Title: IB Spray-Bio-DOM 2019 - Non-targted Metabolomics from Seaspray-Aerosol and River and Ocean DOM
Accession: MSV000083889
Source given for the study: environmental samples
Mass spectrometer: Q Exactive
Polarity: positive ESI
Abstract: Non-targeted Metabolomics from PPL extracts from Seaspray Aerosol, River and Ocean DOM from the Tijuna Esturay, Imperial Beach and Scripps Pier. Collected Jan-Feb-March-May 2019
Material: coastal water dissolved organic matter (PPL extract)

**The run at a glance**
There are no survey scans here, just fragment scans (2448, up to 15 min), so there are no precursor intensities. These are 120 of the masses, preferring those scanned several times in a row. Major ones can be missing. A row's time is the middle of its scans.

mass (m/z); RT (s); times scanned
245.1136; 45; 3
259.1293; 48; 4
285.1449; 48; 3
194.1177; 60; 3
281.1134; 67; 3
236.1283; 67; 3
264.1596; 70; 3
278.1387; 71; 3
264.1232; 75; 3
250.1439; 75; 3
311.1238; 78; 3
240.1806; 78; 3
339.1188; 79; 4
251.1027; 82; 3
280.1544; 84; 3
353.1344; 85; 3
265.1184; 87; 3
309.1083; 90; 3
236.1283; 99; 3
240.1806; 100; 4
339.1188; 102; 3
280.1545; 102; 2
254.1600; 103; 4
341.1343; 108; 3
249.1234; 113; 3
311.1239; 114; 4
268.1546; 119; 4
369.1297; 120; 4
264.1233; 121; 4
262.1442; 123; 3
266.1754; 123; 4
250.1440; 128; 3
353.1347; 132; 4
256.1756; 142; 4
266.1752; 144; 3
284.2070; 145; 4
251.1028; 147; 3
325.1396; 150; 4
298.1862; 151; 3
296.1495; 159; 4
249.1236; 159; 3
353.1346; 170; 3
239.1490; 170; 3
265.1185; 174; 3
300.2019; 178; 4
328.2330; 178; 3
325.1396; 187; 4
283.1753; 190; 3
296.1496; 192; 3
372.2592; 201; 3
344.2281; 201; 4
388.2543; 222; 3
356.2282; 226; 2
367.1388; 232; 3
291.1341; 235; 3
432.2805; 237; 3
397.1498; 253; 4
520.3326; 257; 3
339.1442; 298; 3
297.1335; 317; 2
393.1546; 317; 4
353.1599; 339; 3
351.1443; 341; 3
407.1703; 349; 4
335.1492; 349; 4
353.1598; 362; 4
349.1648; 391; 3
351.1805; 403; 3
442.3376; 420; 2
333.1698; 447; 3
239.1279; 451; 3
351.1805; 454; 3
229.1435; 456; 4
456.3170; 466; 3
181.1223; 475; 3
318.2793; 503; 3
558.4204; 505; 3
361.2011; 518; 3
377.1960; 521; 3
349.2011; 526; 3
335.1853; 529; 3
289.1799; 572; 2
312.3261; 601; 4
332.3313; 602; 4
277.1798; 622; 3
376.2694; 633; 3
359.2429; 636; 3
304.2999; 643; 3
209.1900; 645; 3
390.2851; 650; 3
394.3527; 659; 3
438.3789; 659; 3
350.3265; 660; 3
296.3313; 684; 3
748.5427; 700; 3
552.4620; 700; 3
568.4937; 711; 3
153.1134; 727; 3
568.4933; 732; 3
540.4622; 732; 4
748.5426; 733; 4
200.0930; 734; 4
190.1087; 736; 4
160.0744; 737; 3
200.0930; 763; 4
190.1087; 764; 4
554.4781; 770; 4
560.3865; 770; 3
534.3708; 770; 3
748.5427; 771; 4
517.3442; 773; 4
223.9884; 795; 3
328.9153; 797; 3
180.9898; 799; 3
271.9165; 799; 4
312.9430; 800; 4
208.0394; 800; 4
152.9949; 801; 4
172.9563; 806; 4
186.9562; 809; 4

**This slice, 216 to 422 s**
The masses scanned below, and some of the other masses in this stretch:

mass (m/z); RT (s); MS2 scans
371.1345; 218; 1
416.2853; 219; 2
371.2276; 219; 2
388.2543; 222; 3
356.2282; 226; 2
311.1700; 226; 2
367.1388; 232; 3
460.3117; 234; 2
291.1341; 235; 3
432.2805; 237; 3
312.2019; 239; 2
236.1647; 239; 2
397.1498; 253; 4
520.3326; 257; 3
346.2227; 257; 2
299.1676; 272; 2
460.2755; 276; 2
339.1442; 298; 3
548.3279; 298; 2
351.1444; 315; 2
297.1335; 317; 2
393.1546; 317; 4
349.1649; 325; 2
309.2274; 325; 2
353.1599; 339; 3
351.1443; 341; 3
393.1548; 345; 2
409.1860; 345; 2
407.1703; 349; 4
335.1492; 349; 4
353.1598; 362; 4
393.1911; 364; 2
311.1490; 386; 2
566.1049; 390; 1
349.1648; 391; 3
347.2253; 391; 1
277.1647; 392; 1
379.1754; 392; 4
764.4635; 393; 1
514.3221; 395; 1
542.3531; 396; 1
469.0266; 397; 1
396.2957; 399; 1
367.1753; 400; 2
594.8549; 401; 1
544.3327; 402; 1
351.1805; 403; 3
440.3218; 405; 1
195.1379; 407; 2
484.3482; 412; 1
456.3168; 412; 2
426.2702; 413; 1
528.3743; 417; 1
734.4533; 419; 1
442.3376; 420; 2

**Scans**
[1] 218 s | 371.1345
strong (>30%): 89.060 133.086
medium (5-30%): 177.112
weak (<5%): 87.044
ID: Best ion formula, uncertain: C17H23O9+. This ion alone may not settle the call.
Annotated peaks: 87.044 = C4H7O2+; 89.060 = C4H9O2+; 133.086 = C6H13O3+; 177.112 = C8H17O4+

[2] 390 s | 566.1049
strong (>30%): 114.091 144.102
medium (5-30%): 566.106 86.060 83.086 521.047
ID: Low-mass fragments fit 144.102 C7H14NO2+, 114.091 C6H12NO+, 86.060 C4H8NO+, 83.086 C6H11+.

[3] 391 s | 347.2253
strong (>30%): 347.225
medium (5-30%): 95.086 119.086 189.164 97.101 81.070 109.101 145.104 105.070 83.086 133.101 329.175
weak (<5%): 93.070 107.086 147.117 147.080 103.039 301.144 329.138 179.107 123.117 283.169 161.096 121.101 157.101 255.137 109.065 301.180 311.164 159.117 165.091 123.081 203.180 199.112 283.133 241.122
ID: Formula candidates: C18H35O4S+ 0.61. Top candidate: [M+H]+ of C18H34O4S. If C18H35O4S+: fragment formulas: 203.180 C15H23+, 189.164 C14H21+, 179.107 C11H15O2+, 165.091 C10H13O2+, 161.096 C11H13O+, 159.117 C12H15+, 157.101 C12H13+, 147.117 C11H15+, 147.080 C10H11O+, 145.104 C8H17S+, 133.101 C10H13+, 123.117 C9H15+, 123.081 C8H11O+, 121.101 C9H13+, 119.086 C9H11+, 109.101 C8H13+, 109.065 C7H9O+, 107.086 C8H11+, 105.070 C8H9+, 103.039 C4H7O3+, 97.101 C7H13+, 95.086 C7H11+, 93.070 C7H9+, 83.086 C6H11+, 81.070 C6H9+.

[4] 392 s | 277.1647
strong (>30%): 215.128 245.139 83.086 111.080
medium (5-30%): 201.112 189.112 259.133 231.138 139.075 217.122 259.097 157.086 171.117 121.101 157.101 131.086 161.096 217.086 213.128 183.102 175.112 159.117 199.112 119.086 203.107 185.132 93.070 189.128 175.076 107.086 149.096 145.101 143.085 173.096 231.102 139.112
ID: Tentatively 9-[2-(2-hydroxyethoxy)ethoxy]-9-oxononanoic acid, O=C(O)CCCCCCCC(=O)OCCOCCO or a related isomer (C13H24O6, [M+H]+).
Candidates for C13H24O6 [M+H]+, with the chance of each: 9-[2-(2-hydroxyethoxy)ethoxy]-9-oxononanoic acid, O=C(O)CCCCCCCC(=O)OCCOCCO (0.22); other (0.78)
Annotated peaks: 83.086 = C6H11+; 93.070 = C7H9+; 107.086 = C8H11+; 111.080 = C7H11O+; 119.086 = C9H11+; 121.101 = C9H13+; 131.086 = C10H11+; 139.075 = C8H11O2+; 139.112 = C9H15O+; 143.085 = C11H11+; 145.101 = C11H13+; 149.096 = C10H13O+; 157.086 = C8H13O3+; 157.101 = C12H13+; 159.117 = C12H15+; 161.096 = C11H13O+; 173.096 = C12H13O+; 175.076 = C11H11O2+; 175.112 = C12H15O+; 183.102 = C10H15O3+; 189.112 = C9H17O4+; 201.112 = C10H17O4+; 215.128 = C11H19O4+; 245.139 = C12H21O5+

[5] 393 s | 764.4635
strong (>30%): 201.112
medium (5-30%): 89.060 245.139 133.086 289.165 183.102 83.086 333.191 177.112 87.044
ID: C34H70NO17+; most likely C34H66O17 as [M+NH4]+. No structure assigned.
Candidates for C34H66O17 [M+NH4]+, with the chance of each: O=C(O)CCCCCCC(=O)OCCOCCOCCOCCOCCOCCOCCOCCOCCOCCOCCOCCOCCO (in silico) (0.15); other (0.85)
Annotated peaks: 83.086 = C6H11+; 87.044 = C4H7O2+; 89.060 = C4H9O2+; 133.086 = C6H13O3+; 177.112 = C8H17O4+; 183.102 = C10H15O3+; 201.112 = C10H17O4+; 245.139 = C12H21O5+; 289.165 = C14H25O6+; 333.191 = C16H29O7+

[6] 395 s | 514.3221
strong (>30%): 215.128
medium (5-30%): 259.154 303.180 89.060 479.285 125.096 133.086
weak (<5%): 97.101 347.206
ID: C23H48NO11+; most likely C23H44O11 as [M+NH4]+. No structure assigned.
Candidates for C23H44O11 [M+NH4]+, with the chance of each: O=C(O)CCCCCCCC(=O)OCCOCCOCCOCCOCCOCCOCCO (in silico) (0.15); O=C(CCCCCCCC(=O)OCCOCCOCCOCCO)OCCOCCOCCO (in silico) (0.07); other (0.78)
Annotated peaks: 89.060 = C4H9O2+; 97.101 = C7H13+; 125.096 = C8H13O+; 133.086 = C6H13O3+; 215.128 = C11H19O4+; 259.154 = C13H23O5+; 479.285 = C23H43O10+

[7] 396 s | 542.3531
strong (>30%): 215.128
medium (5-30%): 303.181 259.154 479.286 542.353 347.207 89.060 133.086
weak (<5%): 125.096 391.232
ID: C25H52NO11+; most likely C25H48O11 as [M+NH4]+. No structure assigned.
Annotated peaks: 89.060 = C4H9O2+; 125.096 = C8H13O+; 133.086 = C6H13O3+; 215.128 = C11H19O4+; 259.154 = C13H23O5+; 479.286 = C23H43O10+; 542.353 = C25H52NO11+ precursor

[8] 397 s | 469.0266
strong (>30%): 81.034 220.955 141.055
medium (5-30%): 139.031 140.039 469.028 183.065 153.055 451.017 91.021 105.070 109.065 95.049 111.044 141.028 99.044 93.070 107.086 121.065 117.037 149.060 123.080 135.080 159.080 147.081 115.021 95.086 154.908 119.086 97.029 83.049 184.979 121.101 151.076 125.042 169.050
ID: Formula candidates: C19H19O8P2S+ 0.13. Losses from the precursor: H2O to 451.017. Low-mass fragments fit 159.080 C11H11O+, 153.055 C8H9O3+, 151.076 C9H11O2+, 141.055 C7H9O3+, 135.080 C9H11O+, 123.080 C8H11O+, 121.101 C9H13+, 121.065 C8H9O+, 119.086 C9H11+, 111.044 C6H7O2+, 109.065 C7H9O+, 107.086 C8H11+, 105.070 C8H9+, 99.044 C5H7O2+, 97.029 C5H5O2+, 95.086 C7H11+, 95.049 C6H7O+, 93.070 C7H9+, 83.049 C5H7O+, 81.034 C5H5O+.

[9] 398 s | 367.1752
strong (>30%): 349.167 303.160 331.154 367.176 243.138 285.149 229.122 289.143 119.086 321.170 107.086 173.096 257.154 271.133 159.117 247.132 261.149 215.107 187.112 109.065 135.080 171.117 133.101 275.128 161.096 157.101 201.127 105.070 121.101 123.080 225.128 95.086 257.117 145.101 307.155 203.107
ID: C19H27O7+; most likely C19H26O7 as [M+H]+. No structure assigned.
Annotated peaks: 95.086 = C7H11+; 105.070 = C8H9+; 107.086 = C8H11+; 109.065 = C7H9O+; 119.086 = C9H11+; 121.101 = C9H13+; 123.080 = C8H11O+; 133.101 = C10H13+; 135.080 = C9H11O+; 145.101 = C11H13+; 157.101 = C12H13+; 159.117 = C12H15+; 161.096 = C11H13O+; 171.117 = C13H15+; 173.096 = C12H13O+; 187.112 = C13H15O+; 201.127 = C14H17O+; 203.107 = C13H15O2+; 215.107 = C14H15O2+; 225.128 = C16H17O+; 229.122 = C15H17O2+; 243.138 = C16H19O2+; 247.132 = C15H19O3+; 257.117 = C16H17O3+; 257.154 = C17H21O2+; 261.149 = C16H21O3+; 271.133 = C17H19O3+; 275.128 = C16H19O4+; 285.149 = C18H21O3+; 289.143 = C17H21O4+; 303.160 = C18H23O4+; 307.155 = C17H23O5+; 321.170 = C18H25O5+; 331.154 = C19H23O5+; 367.176 = C19H27O7+ precursor

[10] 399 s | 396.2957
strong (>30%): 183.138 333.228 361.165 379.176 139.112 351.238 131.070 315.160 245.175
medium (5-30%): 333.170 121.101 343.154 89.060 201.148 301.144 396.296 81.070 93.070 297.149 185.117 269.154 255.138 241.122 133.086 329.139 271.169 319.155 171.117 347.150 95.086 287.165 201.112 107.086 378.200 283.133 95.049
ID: C19H42NO7+; most likely C19H38O7 as [M+NH4]+. No structure assigned.
Annotated peaks: 81.070 = C6H9+; 89.060 = C4H9O2+; 93.070 = C7H9+; 95.049 = C6H7O+; 95.086 = C7H11+; 107.086 = C8H11+; 121.101 = C9H13+; 131.070 = C6H11O3+; 133.086 = C6H13O3+; 139.112 = C9H15O+; 171.117 = C13H15+; 183.138 = C11H19O2+; 185.117 = C10H17O3+; 201.112 = C10H17O4+; 201.148 = C11H21O3+; 333.228 = C17H33O6+; 351.238 = C17H35O7+; 396.296 = C19H42NO7+ precursor

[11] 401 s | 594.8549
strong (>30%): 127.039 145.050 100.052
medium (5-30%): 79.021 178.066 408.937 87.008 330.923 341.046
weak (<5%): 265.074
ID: Low-mass fragments fit 145.050 C6H9O4+, 127.039 C6H7O3+, 87.008 C3H3O3+.

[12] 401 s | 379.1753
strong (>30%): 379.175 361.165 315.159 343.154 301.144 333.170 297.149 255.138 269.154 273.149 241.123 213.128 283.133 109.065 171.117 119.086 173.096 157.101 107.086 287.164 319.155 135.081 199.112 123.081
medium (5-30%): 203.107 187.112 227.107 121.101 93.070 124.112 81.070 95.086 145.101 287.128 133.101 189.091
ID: C20H27O7+; most likely C20H26O7 as [M+H]+. No structure assigned.
Annotated peaks: 81.070 = C6H9+; 93.070 = C7H9+; 95.086 = C7H11+; 107.086 = C8H11+; 109.065 = C7H9O+; 119.086 = C9H11+; 121.101 = C9H13+; 123.081 = C8H11O+; 133.101 = C10H13+; 135.081 = C9H11O+; 145.101 = C11H13+; 157.101 = C12H13+; 171.117 = C13H15+; 173.096 = C12H13O+; 187.112 = C13H15O+; 189.091 = C12H13O2+; 199.112 = C14H15O+; 203.107 = C13H15O2+; 213.128 = C15H17O+; 227.107 = C15H15O2+; 241.123 = C16H17O2+; 255.138 = C17H19O2+; 269.154 = C18H21O2+; 273.149 = C17H21O3+; 283.133 = C18H19O3+; 287.128 = C17H19O4+; 287.164 = C18H23O3+; 297.149 = C19H21O3+; 301.144 = C18H21O4+; 315.159 = C19H23O4+; 319.155 = C18H23O5+; 333.170 = C19H25O5+; 343.154 = C20H23O5+; 361.165 = C20H25O6+; 379.175 = C20H27O7+ precursor

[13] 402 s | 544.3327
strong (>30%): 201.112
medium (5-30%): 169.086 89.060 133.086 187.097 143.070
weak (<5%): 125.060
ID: Tentatively COCCOCCOCCOCCOCCOC(=O)CCCCC(=O)OCCOCCOCCOC or a related isomer (C24H46O12, [M+NH4]+).
Annotated peaks: 89.060 = C4H9O2+; 125.060 = C7H9O2+; 133.086 = C6H13O3+; 143.070 = C7H11O3+; 169.086 = C9H13O3+; 187.097 = C9H15O4+; 201.112 = C10H17O4+

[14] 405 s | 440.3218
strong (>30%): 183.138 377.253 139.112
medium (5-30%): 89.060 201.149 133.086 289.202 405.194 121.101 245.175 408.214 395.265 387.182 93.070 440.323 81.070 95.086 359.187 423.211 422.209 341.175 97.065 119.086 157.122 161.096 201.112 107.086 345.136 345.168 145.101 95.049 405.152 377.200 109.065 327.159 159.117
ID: C21H46NO8+; most likely C21H42O8 as [M+NH4]+. No structure assigned.
Annotated peaks: 81.070 = C6H9+; 89.060 = C4H9O2+; 93.070 = C7H9+; 95.049 = C6H7O+; 95.086 = C7H11+; 97.065 = C6H9O+; 107.086 = C8H11+; 109.065 = C7H9O+; 119.086 = C9H11+; 121.101 = C9H13+; 133.086 = C6H13O3+; 139.112 = C9H15O+; 145.101 = C11H13+; 157.122 = C9H17O2+; 159.117 = C12H15+; 161.096 = C11H13O+; 183.138 = C11H19O2+; 201.112 = C10H17O4+; 201.149 = C11H21O3+; 377.253 = C19H37O7+; 395.265 = C19H39O8+; 440.323 = C21H46NO8+ precursor

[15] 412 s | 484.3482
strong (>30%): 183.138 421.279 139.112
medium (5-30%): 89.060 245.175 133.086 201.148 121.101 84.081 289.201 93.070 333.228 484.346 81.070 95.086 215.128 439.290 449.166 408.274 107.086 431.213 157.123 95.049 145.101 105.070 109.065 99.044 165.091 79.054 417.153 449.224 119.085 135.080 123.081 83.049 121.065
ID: C23H50NO9+; most likely C23H46O9 as [M+NH4]+. No structure assigned. This scan alone may not settle the call.
Annotated peaks: 79.054 = C6H7+; 81.070 = C6H9+; 83.049 = C5H7O+; 89.060 = C4H9O2+; 93.070 = C7H9+; 95.049 = C6H7O+; 95.086 = C7H11+; 99.044 = C5H7O2+; 105.070 = C8H9+; 107.086 = C8H11+; 109.065 = C7H9O+; 119.085 = C9H11+; 121.065 = C8H9O+; 121.101 = C9H13+; 123.081 = C8H11O+; 133.086 = C6H13O3+; 135.080 = C9H11O+; 139.112 = C9H15O+; 145.101 = C11H13+; 157.123 = C9H17O2+; 165.091 = C10H13O2+; 183.138 = C11H19O2+; 201.148 = C11H21O3+; 215.128 = C11H19O4+; 245.175 = C13H25O4+; 421.279 = C21H41O8+; 439.290 = C21H43O9+; 484.346 = C23H50NO9+ precursor

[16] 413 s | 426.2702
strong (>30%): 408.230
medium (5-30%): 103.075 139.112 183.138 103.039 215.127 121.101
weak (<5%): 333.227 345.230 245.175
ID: C19H40NO9+; most likely C19H36O9 as [M+NH4]+. No structure assigned. Much of the strong signal is not assigned to this ion.

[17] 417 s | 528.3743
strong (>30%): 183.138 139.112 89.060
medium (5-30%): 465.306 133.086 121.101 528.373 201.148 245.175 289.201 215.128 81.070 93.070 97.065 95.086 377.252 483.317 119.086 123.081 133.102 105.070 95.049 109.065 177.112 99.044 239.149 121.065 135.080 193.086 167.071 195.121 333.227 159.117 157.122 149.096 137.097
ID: C25H54NO10+; most likely C25H50O10 as [M+NH4]+. No structure assigned.
Annotated peaks: 81.070 = C6H9+; 89.060 = C4H9O2+; 93.070 = C7H9+; 95.049 = C6H7O+; 95.086 = C7H11+; 97.065 = C6H9O+; 99.044 = C5H7O2+; 105.070 = C8H9+; 109.065 = C7H9O+; 119.086 = C9H11+; 121.065 = C8H9O+; 121.101 = C9H13+; 123.081 = C8H11O+; 133.086 = C6H13O3+; 133.102 = C10H13+; 135.080 = C9H11O+; 137.097 = C9H13O+; 139.112 = C9H15O+; 149.096 = C10H13O+; 157.122 = C9H17O2+; 159.117 = C12H15+; 167.071 = C9H11O3+; 177.112 = C8H17O4+; 183.138 = C11H19O2+; 193.086 = C11H13O3+; 201.148 = C11H21O3+; 215.128 = C11H19O4+; 239.149 = C10H23O6+; 245.175 = C13H25O4+; 289.201 = C15H29O5+; 465.306 = C23H45O9+; 483.317 = C23H47O10+; 528.373 = C25H54NO10+ precursor

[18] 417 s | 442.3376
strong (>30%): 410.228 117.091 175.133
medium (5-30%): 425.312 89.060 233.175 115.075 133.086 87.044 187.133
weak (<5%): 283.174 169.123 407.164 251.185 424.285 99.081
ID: Best ion formula, uncertain: C21H48NO8+. This ion alone may not settle the call.
Annotated peaks: 87.044 = C4H7O2+; 89.060 = C4H9O2+; 99.081 = C6H11O+; 115.075 = C6H11O2+; 117.091 = C6H13O2+; 133.086 = C6H13O3+; 169.123 = C10H17O2+; 175.133 = C9H19O3+; 187.133 = C10H19O3+; 233.175 = C12H25O4+; 251.185 = C12H27O5+; 425.312 = C21H45O8+

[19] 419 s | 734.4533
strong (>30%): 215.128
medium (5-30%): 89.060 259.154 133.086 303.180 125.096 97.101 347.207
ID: C33H68NO16+; most likely C33H64O16 as [M+NH4]+. No structure assigned.
Annotated peaks: 89.060 = C4H9O2+; 97.101 = C7H13+; 125.096 = C8H13O+; 133.086 = C6H13O3+; 215.128 = C11H19O4+; 259.154 = C13H23O5+; 303.180 = C15H27O6+; 347.207 = C17H31O7+

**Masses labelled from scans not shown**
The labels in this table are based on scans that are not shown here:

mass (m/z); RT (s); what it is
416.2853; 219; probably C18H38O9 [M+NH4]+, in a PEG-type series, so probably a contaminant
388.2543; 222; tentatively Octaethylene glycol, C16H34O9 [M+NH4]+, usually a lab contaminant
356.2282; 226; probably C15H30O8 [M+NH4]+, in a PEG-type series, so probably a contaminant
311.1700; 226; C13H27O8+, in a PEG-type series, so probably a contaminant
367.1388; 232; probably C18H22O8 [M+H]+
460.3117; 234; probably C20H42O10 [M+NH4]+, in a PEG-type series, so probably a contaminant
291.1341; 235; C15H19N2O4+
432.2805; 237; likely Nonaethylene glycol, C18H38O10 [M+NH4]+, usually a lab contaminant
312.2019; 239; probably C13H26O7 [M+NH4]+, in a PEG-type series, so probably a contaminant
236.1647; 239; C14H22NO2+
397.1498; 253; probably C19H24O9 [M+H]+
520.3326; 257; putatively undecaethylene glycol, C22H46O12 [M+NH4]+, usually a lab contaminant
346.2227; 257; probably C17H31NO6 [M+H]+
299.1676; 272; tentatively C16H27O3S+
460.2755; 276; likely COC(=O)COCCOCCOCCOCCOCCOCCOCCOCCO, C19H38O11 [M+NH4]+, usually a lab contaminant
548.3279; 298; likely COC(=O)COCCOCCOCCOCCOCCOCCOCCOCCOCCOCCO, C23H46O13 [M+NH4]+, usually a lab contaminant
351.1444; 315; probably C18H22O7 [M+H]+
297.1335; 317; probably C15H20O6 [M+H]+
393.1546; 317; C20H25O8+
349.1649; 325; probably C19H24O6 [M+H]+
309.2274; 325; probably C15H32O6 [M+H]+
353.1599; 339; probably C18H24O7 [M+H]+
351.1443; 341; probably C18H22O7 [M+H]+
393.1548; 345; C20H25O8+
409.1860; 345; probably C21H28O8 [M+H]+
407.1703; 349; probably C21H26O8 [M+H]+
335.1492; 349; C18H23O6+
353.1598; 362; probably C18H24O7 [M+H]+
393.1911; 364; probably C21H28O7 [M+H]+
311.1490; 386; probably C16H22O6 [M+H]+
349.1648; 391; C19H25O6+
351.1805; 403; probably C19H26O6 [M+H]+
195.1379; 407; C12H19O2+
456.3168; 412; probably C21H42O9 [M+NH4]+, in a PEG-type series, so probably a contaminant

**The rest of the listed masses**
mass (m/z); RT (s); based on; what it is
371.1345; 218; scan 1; tentatively C17H23O9+
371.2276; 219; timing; probably [M+H]+ of the molecule that gives 388.2543 (tentatively Octaethylene glycol), usually a lab contaminant
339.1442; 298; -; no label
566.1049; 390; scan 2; no label
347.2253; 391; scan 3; no label
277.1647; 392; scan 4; tentatively 9-[2-(2-hydroxyethoxy)ethoxy]-9-oxononanoic acid or an isomer, C13H24O6 [M+H]+, usually a lab contaminant
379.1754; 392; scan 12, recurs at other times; probably C20H26O7 [M+H]+ (perhaps background, or a peak's tail)
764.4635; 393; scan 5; probably C34H66O17 [M+NH4]+, in a PEG-type series, so probably a contaminant
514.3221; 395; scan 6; probably C23H44O11 [M+NH4]+, in a PEG-type series, so probably a contaminant
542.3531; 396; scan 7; probably C25H48O11 [M+NH4]+, in a PEG-type series, so probably a contaminant
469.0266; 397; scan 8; no label
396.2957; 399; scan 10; probably C19H38O7 [M+NH4]+
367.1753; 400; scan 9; probably C19H26O7 [M+H]+
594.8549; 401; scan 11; no label
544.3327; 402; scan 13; tentatively COCCOCCOCCOCCOCCOC(=O)CCCCC(=O)OCCOCCOCCOC or an isomer, C24H46O12 [M+NH4]+, usually a lab contaminant
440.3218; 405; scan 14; probably C21H42O8 [M+NH4]+
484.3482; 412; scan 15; probably C23H46O9 [M+NH4]+
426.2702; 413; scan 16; probably C19H36O9 [M+NH4]+ (the spectrum may be mixed), in a PEG-type series, so probably a contaminant
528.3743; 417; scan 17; probably C25H50O10 [M+NH4]+
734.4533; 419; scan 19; probably C33H64O16 [M+NH4]+, in a PEG-type series, so probably a contaminant
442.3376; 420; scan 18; tentatively C21H48NO8+

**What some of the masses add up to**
- At 222 s, 2 masses probably come from one molecule, tentatively Octaethylene glycol (C16H34O9), usually a lab contaminant: 388.2543 [M+NH4]+ and 371.2276 [M+H]+.